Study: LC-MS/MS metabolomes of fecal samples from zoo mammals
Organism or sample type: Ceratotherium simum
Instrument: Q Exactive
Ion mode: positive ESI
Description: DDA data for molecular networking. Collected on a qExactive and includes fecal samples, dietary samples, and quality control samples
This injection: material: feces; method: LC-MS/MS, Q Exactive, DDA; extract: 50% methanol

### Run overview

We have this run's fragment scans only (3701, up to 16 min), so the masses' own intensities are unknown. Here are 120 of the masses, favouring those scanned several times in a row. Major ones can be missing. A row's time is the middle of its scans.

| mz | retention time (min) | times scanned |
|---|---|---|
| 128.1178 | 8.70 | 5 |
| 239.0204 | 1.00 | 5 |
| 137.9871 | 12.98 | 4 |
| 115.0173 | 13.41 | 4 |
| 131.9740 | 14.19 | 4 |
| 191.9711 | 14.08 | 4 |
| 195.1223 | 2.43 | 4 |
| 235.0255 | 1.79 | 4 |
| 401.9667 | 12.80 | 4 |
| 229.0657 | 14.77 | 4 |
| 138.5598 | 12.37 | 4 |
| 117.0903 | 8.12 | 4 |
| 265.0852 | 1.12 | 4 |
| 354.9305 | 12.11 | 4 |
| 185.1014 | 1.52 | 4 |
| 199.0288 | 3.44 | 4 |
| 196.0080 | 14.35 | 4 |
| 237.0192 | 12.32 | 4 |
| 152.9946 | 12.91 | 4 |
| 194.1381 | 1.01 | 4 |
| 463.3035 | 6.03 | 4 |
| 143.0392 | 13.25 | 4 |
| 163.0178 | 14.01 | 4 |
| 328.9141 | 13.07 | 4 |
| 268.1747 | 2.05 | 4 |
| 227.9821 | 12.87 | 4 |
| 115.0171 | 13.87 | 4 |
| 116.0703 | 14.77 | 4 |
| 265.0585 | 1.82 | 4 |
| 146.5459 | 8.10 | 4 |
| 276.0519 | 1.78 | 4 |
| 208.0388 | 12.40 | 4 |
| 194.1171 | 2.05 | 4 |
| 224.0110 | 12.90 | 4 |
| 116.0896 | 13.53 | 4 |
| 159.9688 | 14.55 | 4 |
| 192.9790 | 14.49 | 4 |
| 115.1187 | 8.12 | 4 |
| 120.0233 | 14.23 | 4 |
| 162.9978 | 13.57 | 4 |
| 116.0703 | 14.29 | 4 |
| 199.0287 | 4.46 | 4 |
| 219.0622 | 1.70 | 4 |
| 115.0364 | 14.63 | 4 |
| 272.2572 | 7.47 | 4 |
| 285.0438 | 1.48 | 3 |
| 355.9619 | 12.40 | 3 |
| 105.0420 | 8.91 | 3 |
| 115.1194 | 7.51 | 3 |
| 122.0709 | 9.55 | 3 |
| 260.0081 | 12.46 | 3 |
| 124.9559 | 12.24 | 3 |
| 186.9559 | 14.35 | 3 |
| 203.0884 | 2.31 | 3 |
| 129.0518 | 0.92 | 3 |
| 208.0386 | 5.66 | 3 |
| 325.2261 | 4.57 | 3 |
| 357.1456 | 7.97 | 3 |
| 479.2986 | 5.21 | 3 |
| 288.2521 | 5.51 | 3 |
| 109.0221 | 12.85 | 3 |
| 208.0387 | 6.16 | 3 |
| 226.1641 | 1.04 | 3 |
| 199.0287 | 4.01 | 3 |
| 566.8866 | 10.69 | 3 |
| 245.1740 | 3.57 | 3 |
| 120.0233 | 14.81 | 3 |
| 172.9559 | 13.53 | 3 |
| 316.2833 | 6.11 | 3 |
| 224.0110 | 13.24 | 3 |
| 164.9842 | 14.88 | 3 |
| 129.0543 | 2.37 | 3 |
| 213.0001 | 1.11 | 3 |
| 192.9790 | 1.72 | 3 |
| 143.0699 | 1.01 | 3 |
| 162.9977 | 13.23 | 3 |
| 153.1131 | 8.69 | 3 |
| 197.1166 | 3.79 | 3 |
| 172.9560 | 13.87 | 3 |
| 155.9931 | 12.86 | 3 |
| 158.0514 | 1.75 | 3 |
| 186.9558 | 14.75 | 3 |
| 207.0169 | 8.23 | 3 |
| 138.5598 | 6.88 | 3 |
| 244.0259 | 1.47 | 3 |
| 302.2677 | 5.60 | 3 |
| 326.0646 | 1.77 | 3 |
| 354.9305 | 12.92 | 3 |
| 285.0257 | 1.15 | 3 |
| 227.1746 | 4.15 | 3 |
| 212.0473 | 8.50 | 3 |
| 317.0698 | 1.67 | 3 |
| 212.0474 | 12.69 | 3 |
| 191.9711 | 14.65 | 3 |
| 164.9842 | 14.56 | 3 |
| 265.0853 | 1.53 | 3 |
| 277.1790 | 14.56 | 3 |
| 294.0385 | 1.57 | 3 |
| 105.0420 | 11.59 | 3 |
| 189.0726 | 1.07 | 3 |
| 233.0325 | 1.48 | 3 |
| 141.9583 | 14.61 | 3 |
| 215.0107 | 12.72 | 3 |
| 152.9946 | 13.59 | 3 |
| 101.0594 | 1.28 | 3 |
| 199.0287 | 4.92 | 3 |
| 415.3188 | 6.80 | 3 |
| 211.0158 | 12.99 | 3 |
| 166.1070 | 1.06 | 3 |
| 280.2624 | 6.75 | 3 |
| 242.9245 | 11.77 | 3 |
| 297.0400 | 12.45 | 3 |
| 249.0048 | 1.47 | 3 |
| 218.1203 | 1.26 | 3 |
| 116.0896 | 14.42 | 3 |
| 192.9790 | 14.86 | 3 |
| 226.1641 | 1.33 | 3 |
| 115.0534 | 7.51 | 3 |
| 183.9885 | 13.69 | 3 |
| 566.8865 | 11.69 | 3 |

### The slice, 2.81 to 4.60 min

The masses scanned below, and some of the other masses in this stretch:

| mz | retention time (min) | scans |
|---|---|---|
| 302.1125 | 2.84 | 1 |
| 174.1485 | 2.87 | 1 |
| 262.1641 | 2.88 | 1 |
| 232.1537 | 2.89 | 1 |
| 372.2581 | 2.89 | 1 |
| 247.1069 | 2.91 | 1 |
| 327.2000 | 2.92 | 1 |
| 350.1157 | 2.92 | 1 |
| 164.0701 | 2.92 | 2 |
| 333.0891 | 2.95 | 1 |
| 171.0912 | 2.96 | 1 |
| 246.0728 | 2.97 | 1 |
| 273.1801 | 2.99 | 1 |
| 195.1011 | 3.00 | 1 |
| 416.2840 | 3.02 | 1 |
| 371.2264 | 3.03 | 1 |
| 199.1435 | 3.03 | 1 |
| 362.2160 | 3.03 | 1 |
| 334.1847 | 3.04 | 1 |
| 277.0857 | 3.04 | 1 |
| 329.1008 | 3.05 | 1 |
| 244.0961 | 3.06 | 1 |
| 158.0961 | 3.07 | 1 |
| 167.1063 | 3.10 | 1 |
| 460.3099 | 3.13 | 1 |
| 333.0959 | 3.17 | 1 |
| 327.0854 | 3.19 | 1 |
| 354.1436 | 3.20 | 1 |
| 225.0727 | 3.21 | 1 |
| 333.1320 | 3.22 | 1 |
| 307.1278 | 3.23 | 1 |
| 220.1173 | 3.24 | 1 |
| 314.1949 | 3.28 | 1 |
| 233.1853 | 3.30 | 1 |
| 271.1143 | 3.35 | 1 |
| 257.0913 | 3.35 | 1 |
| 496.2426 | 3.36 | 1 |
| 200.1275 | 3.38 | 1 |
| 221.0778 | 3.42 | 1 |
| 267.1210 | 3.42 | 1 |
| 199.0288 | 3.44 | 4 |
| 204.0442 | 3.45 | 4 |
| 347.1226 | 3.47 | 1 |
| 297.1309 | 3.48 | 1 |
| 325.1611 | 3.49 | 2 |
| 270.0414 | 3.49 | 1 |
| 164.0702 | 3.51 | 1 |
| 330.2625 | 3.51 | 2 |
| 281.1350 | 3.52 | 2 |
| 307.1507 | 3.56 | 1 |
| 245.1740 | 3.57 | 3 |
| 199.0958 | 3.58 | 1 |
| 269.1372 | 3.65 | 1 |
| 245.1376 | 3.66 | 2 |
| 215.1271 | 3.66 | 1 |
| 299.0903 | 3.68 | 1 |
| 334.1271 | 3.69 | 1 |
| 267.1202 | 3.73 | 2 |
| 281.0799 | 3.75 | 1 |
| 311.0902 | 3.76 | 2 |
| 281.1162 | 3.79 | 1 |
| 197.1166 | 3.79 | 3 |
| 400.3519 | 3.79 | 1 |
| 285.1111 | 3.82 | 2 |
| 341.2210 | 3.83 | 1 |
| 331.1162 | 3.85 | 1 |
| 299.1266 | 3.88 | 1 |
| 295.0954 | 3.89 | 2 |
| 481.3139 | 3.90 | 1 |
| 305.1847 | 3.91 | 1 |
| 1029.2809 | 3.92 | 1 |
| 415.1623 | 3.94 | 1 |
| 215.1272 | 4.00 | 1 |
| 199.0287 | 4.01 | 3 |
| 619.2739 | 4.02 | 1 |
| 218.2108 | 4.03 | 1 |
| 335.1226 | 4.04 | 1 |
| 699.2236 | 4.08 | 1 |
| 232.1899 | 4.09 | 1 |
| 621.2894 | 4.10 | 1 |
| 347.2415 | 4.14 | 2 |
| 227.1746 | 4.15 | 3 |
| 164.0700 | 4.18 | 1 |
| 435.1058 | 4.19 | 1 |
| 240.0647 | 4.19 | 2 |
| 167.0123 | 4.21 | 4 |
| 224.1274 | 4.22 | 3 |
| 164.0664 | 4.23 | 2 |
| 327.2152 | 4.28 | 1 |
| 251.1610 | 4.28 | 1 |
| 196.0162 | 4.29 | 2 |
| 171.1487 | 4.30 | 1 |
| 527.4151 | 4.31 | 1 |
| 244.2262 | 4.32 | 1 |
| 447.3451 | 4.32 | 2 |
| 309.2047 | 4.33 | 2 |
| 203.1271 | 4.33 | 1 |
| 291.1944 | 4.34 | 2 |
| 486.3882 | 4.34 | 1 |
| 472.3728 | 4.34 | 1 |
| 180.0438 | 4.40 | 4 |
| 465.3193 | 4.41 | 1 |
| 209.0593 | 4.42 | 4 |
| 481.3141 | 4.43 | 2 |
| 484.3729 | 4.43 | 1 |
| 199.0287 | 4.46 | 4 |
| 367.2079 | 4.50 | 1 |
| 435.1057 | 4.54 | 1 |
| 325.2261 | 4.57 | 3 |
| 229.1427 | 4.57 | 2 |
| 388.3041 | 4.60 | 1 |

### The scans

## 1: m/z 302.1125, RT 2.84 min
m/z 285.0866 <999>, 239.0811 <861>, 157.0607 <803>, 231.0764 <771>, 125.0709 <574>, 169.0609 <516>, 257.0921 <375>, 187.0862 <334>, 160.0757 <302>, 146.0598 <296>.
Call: The ion is C15H16N3O4+. Confidence 0.99.
Peak assignments:
125.0709 C6H9N2O+
146.0598 C9H8NO+
157.0607 C6H9N2O3+
160.0757 C10H10NO+
169.0609 C7H9N2O3+
187.0862 C11H11N2O+
231.0764 C12H11N2O3+
239.0811 C14H11N2O2+
257.0921 C14H13N2O3+
285.0866 C15H13N2O4+

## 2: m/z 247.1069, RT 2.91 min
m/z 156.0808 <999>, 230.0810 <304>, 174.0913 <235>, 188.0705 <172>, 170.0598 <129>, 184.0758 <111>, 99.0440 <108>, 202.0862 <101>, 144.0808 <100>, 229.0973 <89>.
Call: Likely formula C13H14N2O3 ([M+H]+, ion C13H15N2O3+). Confidence 0.93.
Structure candidates for C13H14N2O3 [M+H]+, most likely first:
O=C(O)C1Cc2c([nH]c3ccccc23)C(CO)N1: 43%
2-amino-5-(1H-indol-3-yl)-4-oxopentanoic acid, NC(CC(=O)Cc1c[nH]c2ccccc12)C(=O)O: 4%
not listed: 53%
Peak assignments:
99.0440 C5H7O2+
144.0808 C10H10N+
156.0808 C11H10N+
170.0598 C11H8NO+
174.0913 C11H12NO+
184.0758 C12H10NO+
188.0705 C11H10NO2+
202.0862 C12H12NO2+
229.0973 C13H13N2O2+
230.0810 C13H12NO3+

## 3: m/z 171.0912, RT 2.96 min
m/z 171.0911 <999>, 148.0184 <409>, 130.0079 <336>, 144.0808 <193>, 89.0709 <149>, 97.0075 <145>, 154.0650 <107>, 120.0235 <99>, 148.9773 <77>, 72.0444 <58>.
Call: Tentative composition C11H11N2+. The call may need more than this one scan.

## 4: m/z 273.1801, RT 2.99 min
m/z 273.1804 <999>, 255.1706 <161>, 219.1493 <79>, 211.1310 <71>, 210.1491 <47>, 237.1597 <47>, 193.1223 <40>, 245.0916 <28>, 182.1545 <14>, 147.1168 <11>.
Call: The ion is C13H25N2O4+. Confidence 0.99.
Peak assignments:
147.1168 C11H15+
182.1545 C11H20NO+
193.1223 C12H17O2+
210.1491 C12H20NO2+
219.1493 C13H19N2O+
237.1597 C13H21N2O2+
255.1706 C13H23N2O3+
273.1804 C13H25N2O4+ precursor

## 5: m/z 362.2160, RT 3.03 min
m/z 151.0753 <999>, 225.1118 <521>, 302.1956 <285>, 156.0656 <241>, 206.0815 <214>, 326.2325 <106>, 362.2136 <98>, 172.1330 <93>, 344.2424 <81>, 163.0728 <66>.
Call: Likely formula C17H31NO7 ([M+H]+, ion C17H32NO7+). This scan alone may not settle the call. Confidence 0.92.
Peak assignments:
151.0753 C9H11O2+
156.0656 C7H10NO3+
172.1330 C9H18NO2+
302.1956 C15H28NO5+
362.2136 C17H32NO7+ precursor

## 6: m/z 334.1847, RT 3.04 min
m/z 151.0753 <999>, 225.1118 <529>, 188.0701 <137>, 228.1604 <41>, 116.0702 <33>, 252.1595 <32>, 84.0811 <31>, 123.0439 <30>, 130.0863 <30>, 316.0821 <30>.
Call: Tentative composition C15H28NO7+. This scan alone may not settle the call. Confidence 0.79.
Peak assignments:
151.0753 C9H11O2+
225.1118 C12H17O4+

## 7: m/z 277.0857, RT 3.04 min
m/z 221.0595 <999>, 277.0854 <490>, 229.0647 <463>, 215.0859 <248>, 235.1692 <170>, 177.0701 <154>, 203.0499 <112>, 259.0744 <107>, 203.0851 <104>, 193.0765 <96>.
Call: Precursor loses C2H2O3 to 203.0851. Ranked ion formulas (unconfirmed): C18H13O3+ 0.61. Under C18H13O3+: assigned ions: 259.0744 C18H11O2+, 229.0647 C17H9O+, 221.0595 C15H9O2+, 215.0859 C17H11+, 203.0851 C16H11+, 177.0701 C14H9+.

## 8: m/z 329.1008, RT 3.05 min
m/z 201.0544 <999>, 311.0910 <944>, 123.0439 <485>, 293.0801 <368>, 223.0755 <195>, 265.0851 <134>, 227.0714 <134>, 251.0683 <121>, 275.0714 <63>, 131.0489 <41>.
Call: Likely formula C18H16O6 ([M+H]+, ion C18H17O6+). Confidence 0.96.
Peak assignments:
123.0439 C7H7O2+
131.0489 C9H7O+
201.0544 C12H9O3+
223.0755 C15H11O2+
265.0851 C17H13O3+
293.0801 C18H13O4+
311.0910 C18H15O5+

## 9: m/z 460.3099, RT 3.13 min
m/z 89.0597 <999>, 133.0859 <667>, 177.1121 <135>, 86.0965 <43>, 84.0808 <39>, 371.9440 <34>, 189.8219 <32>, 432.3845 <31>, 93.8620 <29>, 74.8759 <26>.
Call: Likely formula C20H42O10 ([M+NH4]+, ion C20H46NO10+). Confidence 0.97. Likely class: Organooxygen compounds.
Structure candidates for C20H42O10 [M+NH4]+, most likely first:
OCCOCCOCCOCCOCCCCOCCOCCOCCOCCO: 48%
PEG-10EO, CCOCCOCCOCCOCCOCCOCCOCCOCCOCCO: 8%
not listed: 44%
Peak assignments:
89.0597 C4H9O2+
133.0859 C6H13O3+
177.1121 C8H17O4+

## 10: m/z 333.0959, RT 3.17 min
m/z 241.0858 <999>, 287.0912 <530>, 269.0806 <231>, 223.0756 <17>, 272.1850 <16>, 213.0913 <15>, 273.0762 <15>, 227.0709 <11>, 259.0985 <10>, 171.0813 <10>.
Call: Likely formula C17H16O7 ([M+H]+, ion C17H17O7+). Confidence 0.96.
Peak assignments:
241.0858 C15H13O3+
269.0806 C16H13O4+
287.0912 C16H15O5+

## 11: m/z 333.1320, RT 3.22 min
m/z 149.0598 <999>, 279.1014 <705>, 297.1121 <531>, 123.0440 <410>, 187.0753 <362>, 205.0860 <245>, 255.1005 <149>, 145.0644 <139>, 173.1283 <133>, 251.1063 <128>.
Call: The ion is C18H21O6+. Confidence 1.00.
Peak assignments:
123.0440 C7H7O2+
145.0644 C10H9O+
149.0598 C9H9O2+
187.0753 C12H11O2+
205.0860 C12H13O3+
251.1063 C17H15O2+
279.1014 C18H15O3+
297.1121 C18H17O4+

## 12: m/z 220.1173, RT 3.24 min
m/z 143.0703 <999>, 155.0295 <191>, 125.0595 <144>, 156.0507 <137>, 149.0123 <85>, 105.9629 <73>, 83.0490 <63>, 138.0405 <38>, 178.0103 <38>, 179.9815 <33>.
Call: Likely formula C9H14O5 ([M+NH4]+, ion C9H18NO5+). Confidence 0.96.
Peak assignments:
83.0490 C5H7O+
125.0595 C7H9O2+
143.0703 C7H11O3+

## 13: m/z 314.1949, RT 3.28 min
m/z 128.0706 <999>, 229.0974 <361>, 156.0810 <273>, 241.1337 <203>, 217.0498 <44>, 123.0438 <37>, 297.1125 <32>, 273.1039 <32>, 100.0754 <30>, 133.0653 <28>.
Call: Tentative composition C16H28NO5+. Confidence 0.54.
Peak assignments:
128.0706 C6H10NO2+
156.0810 C11H10N+

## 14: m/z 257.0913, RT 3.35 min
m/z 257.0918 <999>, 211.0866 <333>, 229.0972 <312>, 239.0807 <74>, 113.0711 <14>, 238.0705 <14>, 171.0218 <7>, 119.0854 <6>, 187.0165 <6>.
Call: Likely formula C14H12N2O3 ([M+H]+, ion C14H13N2O3+). Confidence 0.99.
Peak assignments:
211.0866 C13H11N2O+
229.0972 C13H13N2O2+
239.0807 C14H11N2O2+
257.0918 C14H13N2O3+ precursor

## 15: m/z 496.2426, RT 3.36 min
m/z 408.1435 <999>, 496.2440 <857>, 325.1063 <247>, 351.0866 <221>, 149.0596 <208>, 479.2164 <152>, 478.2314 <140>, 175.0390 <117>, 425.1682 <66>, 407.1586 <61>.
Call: Likely formula C27H33N3O6 ([M+H]+, ion C27H34N3O6+). Confidence 0.93.
Structure candidates for C27H33N3O6 [M+H]+, most likely first:
COc1ccc2cc1Oc1cc(cc(OC)c1O)C=CC(=O)NCCCCNCCCNC(=O)C=C2: 7%
COc1cc2ccc1Oc1cc(cc(OC)c1O)C=CC(=O)NCCCCNCCCNC(=O)C=C2 (in silico): 5%
COc1c2ccc(c1OC)Oc1cc(ccc1O)C=CC(=O)NCCCNCCCCNC(=O)C=C2: 4%
not listed: 84%
Peak assignments:
149.0596 C9H9O2+
175.0390 C10H7O3+
325.1063 C19H17O5+
351.0866 C20H15O6+
408.1435 C23H22NO6+
479.2164 C27H31N2O6+
496.2440 C27H34N3O6+ precursor

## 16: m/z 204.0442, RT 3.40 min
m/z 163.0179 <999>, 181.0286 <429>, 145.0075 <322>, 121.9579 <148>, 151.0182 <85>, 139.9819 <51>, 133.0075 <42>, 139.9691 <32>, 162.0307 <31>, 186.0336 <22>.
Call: The ion is C14H6NO+. May be an in-source fragment. Confidence 0.93.

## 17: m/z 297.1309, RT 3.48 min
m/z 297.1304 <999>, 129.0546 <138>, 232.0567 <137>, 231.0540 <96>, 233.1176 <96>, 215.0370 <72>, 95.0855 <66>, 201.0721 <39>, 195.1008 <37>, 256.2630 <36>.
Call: [M+Na]+ of C14H18N4O2; best candidate, uncertain: Ormetoprim, COc1cc(C)c(Cc2cnc(N)nc2N)cc1OC.

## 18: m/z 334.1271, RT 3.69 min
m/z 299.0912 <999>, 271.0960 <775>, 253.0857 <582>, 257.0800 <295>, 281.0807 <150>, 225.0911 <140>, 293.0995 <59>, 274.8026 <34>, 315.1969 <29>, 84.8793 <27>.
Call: The ion is C17H20NO6+. Confidence 1.00.
Peak assignments:
225.0911 C15H13O2+
253.0857 C16H13O3+
257.0800 C15H13O4+
271.0960 C16H15O4+
281.0807 C17H13O4+
299.0912 C17H15O5+

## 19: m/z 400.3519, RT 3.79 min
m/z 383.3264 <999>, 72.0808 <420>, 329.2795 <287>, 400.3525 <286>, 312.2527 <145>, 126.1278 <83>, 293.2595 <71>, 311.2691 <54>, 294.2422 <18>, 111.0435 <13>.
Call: Likely formula C22H45N3O3 ([M+H]+, ion C22H46N3O3+). Confidence 0.90.
Structure candidates for C22H45N3O3 [M+H]+, most likely first:
NCCCCNCCCCNC(=O)CCCCCCCCCCCCC(=O)O (in silico): 12%
NCCCCNCCCNC(=O)CCCCCCCCCCCCCC(=O)O (in silico): 3%
not listed: 85%
Peak assignments:
72.0808 C4H10N+
126.1278 C8H16N+
311.2691 C18H35N2O2+
312.2527 C18H34NO3+
329.2795 C18H37N2O3+
383.3264 C22H43N2O3+
400.3525 C22H46N3O3+ precursor

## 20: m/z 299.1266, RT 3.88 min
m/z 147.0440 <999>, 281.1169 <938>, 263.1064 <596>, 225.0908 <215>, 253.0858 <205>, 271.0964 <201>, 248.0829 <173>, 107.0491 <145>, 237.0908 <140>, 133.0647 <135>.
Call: The ion is C18H19O4+. Confidence 1.00.
Peak assignments:
107.0491 C7H7O+
133.0647 C9H9O+
147.0440 C9H7O2+
225.0908 C15H13O2+
237.0908 C16H13O2+
248.0829 C17H12O2+•
253.0858 C16H13O3+
263.1064 C18H15O2+
271.0964 C16H15O4+
281.1169 C18H17O3+

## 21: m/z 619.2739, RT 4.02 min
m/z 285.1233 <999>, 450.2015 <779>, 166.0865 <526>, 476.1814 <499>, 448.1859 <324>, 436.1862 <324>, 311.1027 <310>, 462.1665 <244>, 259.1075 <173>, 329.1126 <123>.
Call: Likely formula C33H38N4O8 ([M+H]+, ion C33H39N4O8+). Confidence 0.97.
Peak assignments:
166.0865 C9H12NO2+
259.1075 C14H15N2O3+
285.1233 C16H17N2O3+
311.1027 C17H15N2O4+
329.1126 C17H17N2O5+
436.1862 C24H26N3O5+
448.1859 C25H26N3O5+
450.2015 C25H28N3O5+
462.1665 C25H24N3O6+
476.1814 C26H26N3O6+

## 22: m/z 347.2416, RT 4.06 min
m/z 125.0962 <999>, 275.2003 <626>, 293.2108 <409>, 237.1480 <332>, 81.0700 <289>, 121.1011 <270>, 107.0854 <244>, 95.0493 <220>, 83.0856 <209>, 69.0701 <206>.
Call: Likely formula C18H34O6 ([M+H]+, ion C18H35O6+). Confidence 0.93.
Peak assignments:
69.0701 C5H9+
81.0700 C6H9+
83.0856 C6H11+
95.0493 C6H7O+
107.0854 C8H11+
121.1011 C9H13+
125.0962 C8H13O+
275.2003 C18H27O2+
293.2108 C18H29O3+

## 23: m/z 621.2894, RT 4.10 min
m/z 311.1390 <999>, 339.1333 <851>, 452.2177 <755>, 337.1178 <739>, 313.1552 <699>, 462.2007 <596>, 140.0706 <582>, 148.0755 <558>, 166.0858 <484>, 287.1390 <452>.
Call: Likely formula C33H40N4O8 ([M+H]+, ion C33H41N4O8+). Confidence 0.95.
Peak assignments:
140.0706 C7H10NO2+
148.0755 C9H10NO+
166.0858 C9H12NO2+
287.1390 C16H19N2O3+
311.1390 C18H19N2O3+
313.1552 C18H21N2O3+
337.1178 C19H17N2O4+
339.1333 C19H19N2O4+
452.2177 C25H30N3O5+
462.2007 C23H30N2O8+•

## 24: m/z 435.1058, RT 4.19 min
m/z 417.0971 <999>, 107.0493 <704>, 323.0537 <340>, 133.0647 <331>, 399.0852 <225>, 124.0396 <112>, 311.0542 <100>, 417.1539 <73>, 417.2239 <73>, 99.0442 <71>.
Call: The ion is C24H19O8+. Confidence 1.00.
Peak assignments:
99.0442 C5H7O2+
107.0493 C7H7O+
133.0647 C9H9O+
311.0542 C17H11O6+
399.0852 C24H15O6+
417.0971 C24H17O7+

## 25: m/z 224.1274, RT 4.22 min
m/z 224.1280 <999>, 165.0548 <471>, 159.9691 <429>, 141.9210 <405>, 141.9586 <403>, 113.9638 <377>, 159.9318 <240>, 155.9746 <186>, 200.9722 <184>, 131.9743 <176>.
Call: The ion is C12H18NO3+. This scan alone may not settle the call. Some main peaks are unassigned, so the spectrum may be mixed.

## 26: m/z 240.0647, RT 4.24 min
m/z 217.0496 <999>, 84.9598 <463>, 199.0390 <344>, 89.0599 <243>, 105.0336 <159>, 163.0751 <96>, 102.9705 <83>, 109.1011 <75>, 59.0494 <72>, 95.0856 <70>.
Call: Likely calcium adduct ion: CaC8H14N3O3+. Confidence 0.84.

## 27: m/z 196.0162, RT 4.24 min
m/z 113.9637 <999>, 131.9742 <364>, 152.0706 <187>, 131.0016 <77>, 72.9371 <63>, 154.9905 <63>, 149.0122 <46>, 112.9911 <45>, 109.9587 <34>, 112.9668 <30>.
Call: Likely iron adduct ion: FeC6H10N3O+. Confidence 0.86.

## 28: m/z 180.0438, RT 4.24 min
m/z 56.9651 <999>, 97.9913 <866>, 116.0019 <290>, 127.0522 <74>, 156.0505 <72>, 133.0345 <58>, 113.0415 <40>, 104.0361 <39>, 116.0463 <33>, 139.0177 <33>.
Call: Likely calcium adduct ion: CaC6H10N3O+. Confidence 0.94.

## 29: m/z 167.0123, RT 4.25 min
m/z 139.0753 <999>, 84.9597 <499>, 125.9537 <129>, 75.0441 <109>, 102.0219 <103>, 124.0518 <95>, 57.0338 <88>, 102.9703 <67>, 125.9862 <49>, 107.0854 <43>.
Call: Likely inorganic or metal-containing ion. This scan alone may not settle the call. Confidence 0.78.

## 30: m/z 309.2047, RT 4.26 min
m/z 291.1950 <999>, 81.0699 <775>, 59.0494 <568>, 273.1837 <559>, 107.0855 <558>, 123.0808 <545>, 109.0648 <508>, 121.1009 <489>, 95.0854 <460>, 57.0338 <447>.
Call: The ion is C18H29O4+. Confidence 0.99.
Peak assignments:
57.0338 C3H5O+
59.0494 C3H7O+
81.0699 C6H9+
95.0854 C7H11+
107.0855 C8H11+
109.0648 C7H9O+
121.1009 C9H13+
123.0808 C8H11O+
291.1950 C18H27O3+

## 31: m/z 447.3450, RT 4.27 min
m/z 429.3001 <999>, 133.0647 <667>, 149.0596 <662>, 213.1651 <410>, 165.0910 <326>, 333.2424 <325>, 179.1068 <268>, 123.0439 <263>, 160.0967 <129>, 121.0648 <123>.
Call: Tentative composition C28H47O4+. Confidence 0.59.
Structure candidates for C28H46O4 [M+H]+, most likely first:
1-(3,4-dihydroxyphenyl)-3-hydroxydocos-13-en-5-one, CCCCCCCCC=CCCCCCCCC(=O)CC(O)CCc1ccc(O)c(O)c1: 15%
not listed: 85%
Peak assignments:
121.0648 C8H9O+
123.0439 C7H7O2+
133.0647 C9H9O+
149.0596 C9H9O2+
165.0910 C10H13O2+
179.1068 C11H15O2+
333.2424 C21H33O3+

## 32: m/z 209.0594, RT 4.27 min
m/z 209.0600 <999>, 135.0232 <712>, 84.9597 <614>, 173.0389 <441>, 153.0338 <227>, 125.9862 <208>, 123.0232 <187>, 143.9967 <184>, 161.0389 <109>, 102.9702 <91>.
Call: Precursor loses 2 H2O to 173.0389.

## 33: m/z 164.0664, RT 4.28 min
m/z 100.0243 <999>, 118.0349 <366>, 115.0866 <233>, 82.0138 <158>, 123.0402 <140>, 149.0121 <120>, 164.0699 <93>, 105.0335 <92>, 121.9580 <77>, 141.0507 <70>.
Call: No confident match or formula.

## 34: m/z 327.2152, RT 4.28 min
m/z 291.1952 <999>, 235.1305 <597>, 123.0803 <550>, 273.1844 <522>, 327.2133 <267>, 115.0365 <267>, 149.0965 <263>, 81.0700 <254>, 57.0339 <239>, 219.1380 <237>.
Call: The ion is C18H31O5+. Confidence 1.00.
Peak assignments:
57.0339 C3H5O+
81.0700 C6H9+
123.0803 C8H11O+
149.0965 C10H13O+
273.1844 C18H25O2+
291.1952 C18H27O3+
327.2133 C18H31O5+ precursor

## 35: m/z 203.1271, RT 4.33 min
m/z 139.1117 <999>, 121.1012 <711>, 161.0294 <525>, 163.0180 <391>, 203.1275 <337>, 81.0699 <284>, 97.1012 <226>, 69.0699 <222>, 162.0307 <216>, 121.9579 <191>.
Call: The ion is C10H19O4+. Confidence 1.00.
Peak assignments:
69.0699 C5H9+
81.0699 C6H9+
97.1012 C7H13+
121.1012 C9H13+
139.1117 C9H15O+
203.1275 C10H19O4+ precursor

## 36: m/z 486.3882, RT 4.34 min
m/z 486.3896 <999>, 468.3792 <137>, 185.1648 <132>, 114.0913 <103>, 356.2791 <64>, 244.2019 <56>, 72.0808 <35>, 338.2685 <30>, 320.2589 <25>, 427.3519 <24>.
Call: Likely formula C26H51N3O5 ([M+H]+, ion C26H52N3O5+). Confidence 0.86.
Peak assignments:
72.0808 C4H10N+
114.0913 C6H12NO+
185.1648 C10H21N2O+
244.2019 C12H26N3O2+
338.2685 C20H36NO3+
356.2791 C20H38NO4+
427.3519 C24H47N2O4+
468.3792 C26H50N3O4+
486.3896 C26H52N3O5+ precursor

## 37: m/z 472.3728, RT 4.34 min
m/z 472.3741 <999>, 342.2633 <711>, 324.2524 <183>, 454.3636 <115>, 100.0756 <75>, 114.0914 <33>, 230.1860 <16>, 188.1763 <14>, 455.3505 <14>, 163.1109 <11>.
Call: Likely formula C25H49N3O5 ([M+H]+, ion C25H50N3O5+). Confidence 0.72. Likely class: Fatty Acyls.
Peak assignments:
100.0756 C5H10NO+
114.0914 C6H12NO+
324.2524 C19H34NO3+
342.2633 C19H36NO4+
454.3636 C25H48N3O4+
472.3741 C25H50N3O5+ precursor

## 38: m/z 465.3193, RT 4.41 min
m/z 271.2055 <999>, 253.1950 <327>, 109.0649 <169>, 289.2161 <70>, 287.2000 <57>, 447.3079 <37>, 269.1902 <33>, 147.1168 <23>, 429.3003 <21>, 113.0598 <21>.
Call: The ion is C27H45O6+. Confidence 0.99.
Peak assignments:
109.0649 C7H9O+
253.1950 C19H25+
271.2055 C19H27O+
287.2000 C19H27O2+
289.2161 C19H29O2+

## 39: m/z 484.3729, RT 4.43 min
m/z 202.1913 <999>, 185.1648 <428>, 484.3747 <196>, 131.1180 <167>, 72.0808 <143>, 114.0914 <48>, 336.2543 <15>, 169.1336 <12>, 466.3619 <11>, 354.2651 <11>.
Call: Ion C26H50N3O5+; neutral C26H49N3O5, RDBE 4; structure open.
Peak assignments:
72.0808 C4H10N+
114.0914 C6H12NO+
131.1180 C6H15N2O+
185.1648 C10H21N2O+
202.1913 C10H24N3O+
484.3747 C26H50N3O5+ precursor

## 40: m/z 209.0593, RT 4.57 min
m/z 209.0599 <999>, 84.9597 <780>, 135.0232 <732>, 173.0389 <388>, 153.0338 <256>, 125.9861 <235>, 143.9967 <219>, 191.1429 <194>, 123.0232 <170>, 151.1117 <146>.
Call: Likely calcium adduct ion: CaC8H13N2O2+. This scan alone may not settle the call. Confidence 0.69.

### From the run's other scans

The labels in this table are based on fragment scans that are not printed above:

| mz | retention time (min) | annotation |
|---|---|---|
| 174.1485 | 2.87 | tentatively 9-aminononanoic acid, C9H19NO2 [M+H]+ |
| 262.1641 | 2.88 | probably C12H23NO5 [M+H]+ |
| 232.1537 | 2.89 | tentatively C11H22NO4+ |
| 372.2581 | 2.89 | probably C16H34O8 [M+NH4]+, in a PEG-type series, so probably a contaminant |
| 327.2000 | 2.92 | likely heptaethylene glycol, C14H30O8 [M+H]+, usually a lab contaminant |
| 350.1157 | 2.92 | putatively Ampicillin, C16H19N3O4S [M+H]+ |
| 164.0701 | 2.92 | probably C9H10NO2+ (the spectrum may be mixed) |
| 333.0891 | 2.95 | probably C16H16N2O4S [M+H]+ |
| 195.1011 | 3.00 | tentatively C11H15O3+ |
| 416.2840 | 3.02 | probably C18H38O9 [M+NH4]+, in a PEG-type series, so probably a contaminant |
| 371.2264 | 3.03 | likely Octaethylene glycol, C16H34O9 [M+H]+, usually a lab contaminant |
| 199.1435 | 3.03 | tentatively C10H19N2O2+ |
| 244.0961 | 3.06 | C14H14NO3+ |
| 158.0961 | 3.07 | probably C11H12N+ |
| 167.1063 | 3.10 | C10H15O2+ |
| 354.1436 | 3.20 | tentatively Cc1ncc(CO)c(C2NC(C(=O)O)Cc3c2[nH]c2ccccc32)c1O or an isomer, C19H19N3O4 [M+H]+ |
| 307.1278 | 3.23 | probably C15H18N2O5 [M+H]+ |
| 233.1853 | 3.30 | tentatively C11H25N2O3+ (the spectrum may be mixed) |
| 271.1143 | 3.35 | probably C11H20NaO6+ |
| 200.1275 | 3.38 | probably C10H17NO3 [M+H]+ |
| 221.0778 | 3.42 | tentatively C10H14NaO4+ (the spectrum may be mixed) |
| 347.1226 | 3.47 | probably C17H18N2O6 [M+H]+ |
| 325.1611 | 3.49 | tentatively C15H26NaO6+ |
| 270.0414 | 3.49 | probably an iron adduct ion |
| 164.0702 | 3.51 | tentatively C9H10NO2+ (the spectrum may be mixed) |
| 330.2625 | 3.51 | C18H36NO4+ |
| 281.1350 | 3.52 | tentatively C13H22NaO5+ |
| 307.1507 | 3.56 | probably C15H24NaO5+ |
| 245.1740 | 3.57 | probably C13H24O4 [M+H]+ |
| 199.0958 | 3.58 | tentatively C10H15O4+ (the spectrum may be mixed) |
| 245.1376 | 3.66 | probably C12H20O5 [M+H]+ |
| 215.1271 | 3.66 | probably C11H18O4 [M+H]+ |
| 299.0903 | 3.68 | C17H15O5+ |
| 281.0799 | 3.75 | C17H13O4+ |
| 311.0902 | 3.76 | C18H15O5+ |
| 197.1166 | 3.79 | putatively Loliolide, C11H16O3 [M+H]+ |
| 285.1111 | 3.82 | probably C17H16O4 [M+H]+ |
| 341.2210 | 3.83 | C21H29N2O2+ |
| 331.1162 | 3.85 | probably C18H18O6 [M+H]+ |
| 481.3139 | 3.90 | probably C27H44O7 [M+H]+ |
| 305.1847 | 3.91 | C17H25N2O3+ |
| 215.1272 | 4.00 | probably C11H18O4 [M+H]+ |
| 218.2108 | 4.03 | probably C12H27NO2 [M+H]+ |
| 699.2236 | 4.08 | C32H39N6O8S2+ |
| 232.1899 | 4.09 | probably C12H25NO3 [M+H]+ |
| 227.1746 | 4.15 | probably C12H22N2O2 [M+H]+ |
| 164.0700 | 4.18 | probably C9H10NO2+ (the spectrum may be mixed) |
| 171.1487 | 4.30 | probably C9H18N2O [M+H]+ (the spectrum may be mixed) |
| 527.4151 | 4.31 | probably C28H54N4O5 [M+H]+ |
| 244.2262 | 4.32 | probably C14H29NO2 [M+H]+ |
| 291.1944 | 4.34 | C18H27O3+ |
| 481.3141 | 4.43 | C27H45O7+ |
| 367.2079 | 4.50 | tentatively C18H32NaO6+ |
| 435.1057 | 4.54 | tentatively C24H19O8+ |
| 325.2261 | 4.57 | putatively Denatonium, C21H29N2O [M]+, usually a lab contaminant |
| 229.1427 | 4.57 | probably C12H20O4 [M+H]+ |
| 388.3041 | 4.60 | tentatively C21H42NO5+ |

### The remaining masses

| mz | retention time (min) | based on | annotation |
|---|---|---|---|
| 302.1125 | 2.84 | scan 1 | C15H16N3O4+ |
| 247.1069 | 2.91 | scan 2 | probably C13H14N2O3 [M+H]+ |
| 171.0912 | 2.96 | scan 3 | tentatively C11H11N2+ |
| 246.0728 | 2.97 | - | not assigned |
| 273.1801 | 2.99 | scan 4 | C13H25N2O4+ |
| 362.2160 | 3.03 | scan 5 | probably C17H31NO7 [M+H]+ |
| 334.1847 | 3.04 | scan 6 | tentatively C15H28NO7+ |
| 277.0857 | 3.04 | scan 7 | not assigned |
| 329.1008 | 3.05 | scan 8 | probably C18H16O6 [M+H]+ |
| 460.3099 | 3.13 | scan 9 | probably C20H42O10 [M+NH4]+, in a PEG-type series, so probably a contaminant |
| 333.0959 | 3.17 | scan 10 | probably C17H16O7 [M+H]+ |
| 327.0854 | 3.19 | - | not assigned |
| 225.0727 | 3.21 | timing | probably [M+Na]+ of the molecule that gives 220.1173 (C9H14O5) |
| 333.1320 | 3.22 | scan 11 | C18H21O6+ |
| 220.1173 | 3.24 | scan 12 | probably C9H14O5 [M+NH4]+ |
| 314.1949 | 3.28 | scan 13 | tentatively C16H28NO5+ |
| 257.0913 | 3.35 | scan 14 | probably C14H12N2O3 [M+H]+ |
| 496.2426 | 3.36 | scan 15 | probably C27H33N3O6 [M+H]+ |
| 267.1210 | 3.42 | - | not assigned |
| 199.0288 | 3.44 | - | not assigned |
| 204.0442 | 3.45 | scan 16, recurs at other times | probably C14H6NO+ (perhaps background, or a peak's tail) |
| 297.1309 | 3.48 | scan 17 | tentatively Ormetoprim, C14H18N4O2 [M+Na]+ |
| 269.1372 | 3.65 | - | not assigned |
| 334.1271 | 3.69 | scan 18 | C17H20NO6+ |
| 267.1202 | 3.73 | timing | probably [M+Na]+ of the molecule that gives 245.1376 (C12H20O5) |
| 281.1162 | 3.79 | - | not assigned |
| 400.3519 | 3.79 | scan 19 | probably C22H45N3O3 [M+H]+ |
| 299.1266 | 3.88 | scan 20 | C18H19O4+ |
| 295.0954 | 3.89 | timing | probably [M+H-2H2O]+ of the molecule that gives 331.1162 (C18H18O6) |
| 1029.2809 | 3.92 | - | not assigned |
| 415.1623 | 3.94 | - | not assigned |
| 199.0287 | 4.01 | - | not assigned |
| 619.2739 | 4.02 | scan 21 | probably C33H38N4O8 [M+H]+ |
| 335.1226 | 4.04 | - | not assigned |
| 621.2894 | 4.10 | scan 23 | probably C33H40N4O8 [M+H]+ |
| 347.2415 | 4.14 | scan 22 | probably C18H34O6 [M+H]+ |
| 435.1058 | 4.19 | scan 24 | C24H19O8+ |
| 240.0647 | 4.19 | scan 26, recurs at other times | probably a calcium adduct ion (perhaps background, or a peak's tail) |
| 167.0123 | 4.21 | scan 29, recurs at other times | probably an inorganic or metal-containing ion (perhaps background, or a peak's tail) |
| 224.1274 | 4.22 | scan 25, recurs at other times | probably C12H18NO3+ (the spectrum may be mixed) (perhaps background, or a peak's tail) |
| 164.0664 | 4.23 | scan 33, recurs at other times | not assigned (perhaps background, or a peak's tail) |
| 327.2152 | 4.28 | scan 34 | C18H31O5+ |
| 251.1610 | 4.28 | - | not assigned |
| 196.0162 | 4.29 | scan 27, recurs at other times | probably an iron adduct ion (perhaps background, or a peak's tail) |
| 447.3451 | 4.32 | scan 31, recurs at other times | tentatively C28H47O4+ (perhaps background, or a peak's tail) |
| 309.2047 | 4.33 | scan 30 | C18H29O4+ |
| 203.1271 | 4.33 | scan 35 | C10H19O4+ |
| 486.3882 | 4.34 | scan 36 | probably C26H51N3O5 [M+H]+ |
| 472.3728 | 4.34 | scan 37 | probably C25H49N3O5 [M+H]+ |
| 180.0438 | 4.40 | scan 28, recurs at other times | probably a calcium adduct ion (perhaps background, or a peak's tail) |
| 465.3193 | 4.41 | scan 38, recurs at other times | C27H45O6+ (perhaps background, or a peak's tail) |
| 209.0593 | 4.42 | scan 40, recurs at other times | probably a calcium adduct ion (perhaps background, or a peak's tail) |
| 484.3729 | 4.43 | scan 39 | C26H50N3O5+ |
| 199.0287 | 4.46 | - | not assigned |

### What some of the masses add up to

- At 3.24 min, 2 masses probably come from one molecule, C9H14O5: 220.1173 [M+NH4]+ and 225.0727 [M+Na]+.
- At 3.66 min, 2 masses probably come from one molecule, C12H20O5: 245.1376 [M+H]+ and 267.1202 [M+Na]+.
- At 3.85 min, 2 masses probably come from one molecule, C18H18O6: 331.1162 [M+H]+ and 295.0954 [M+H-2H2O]+.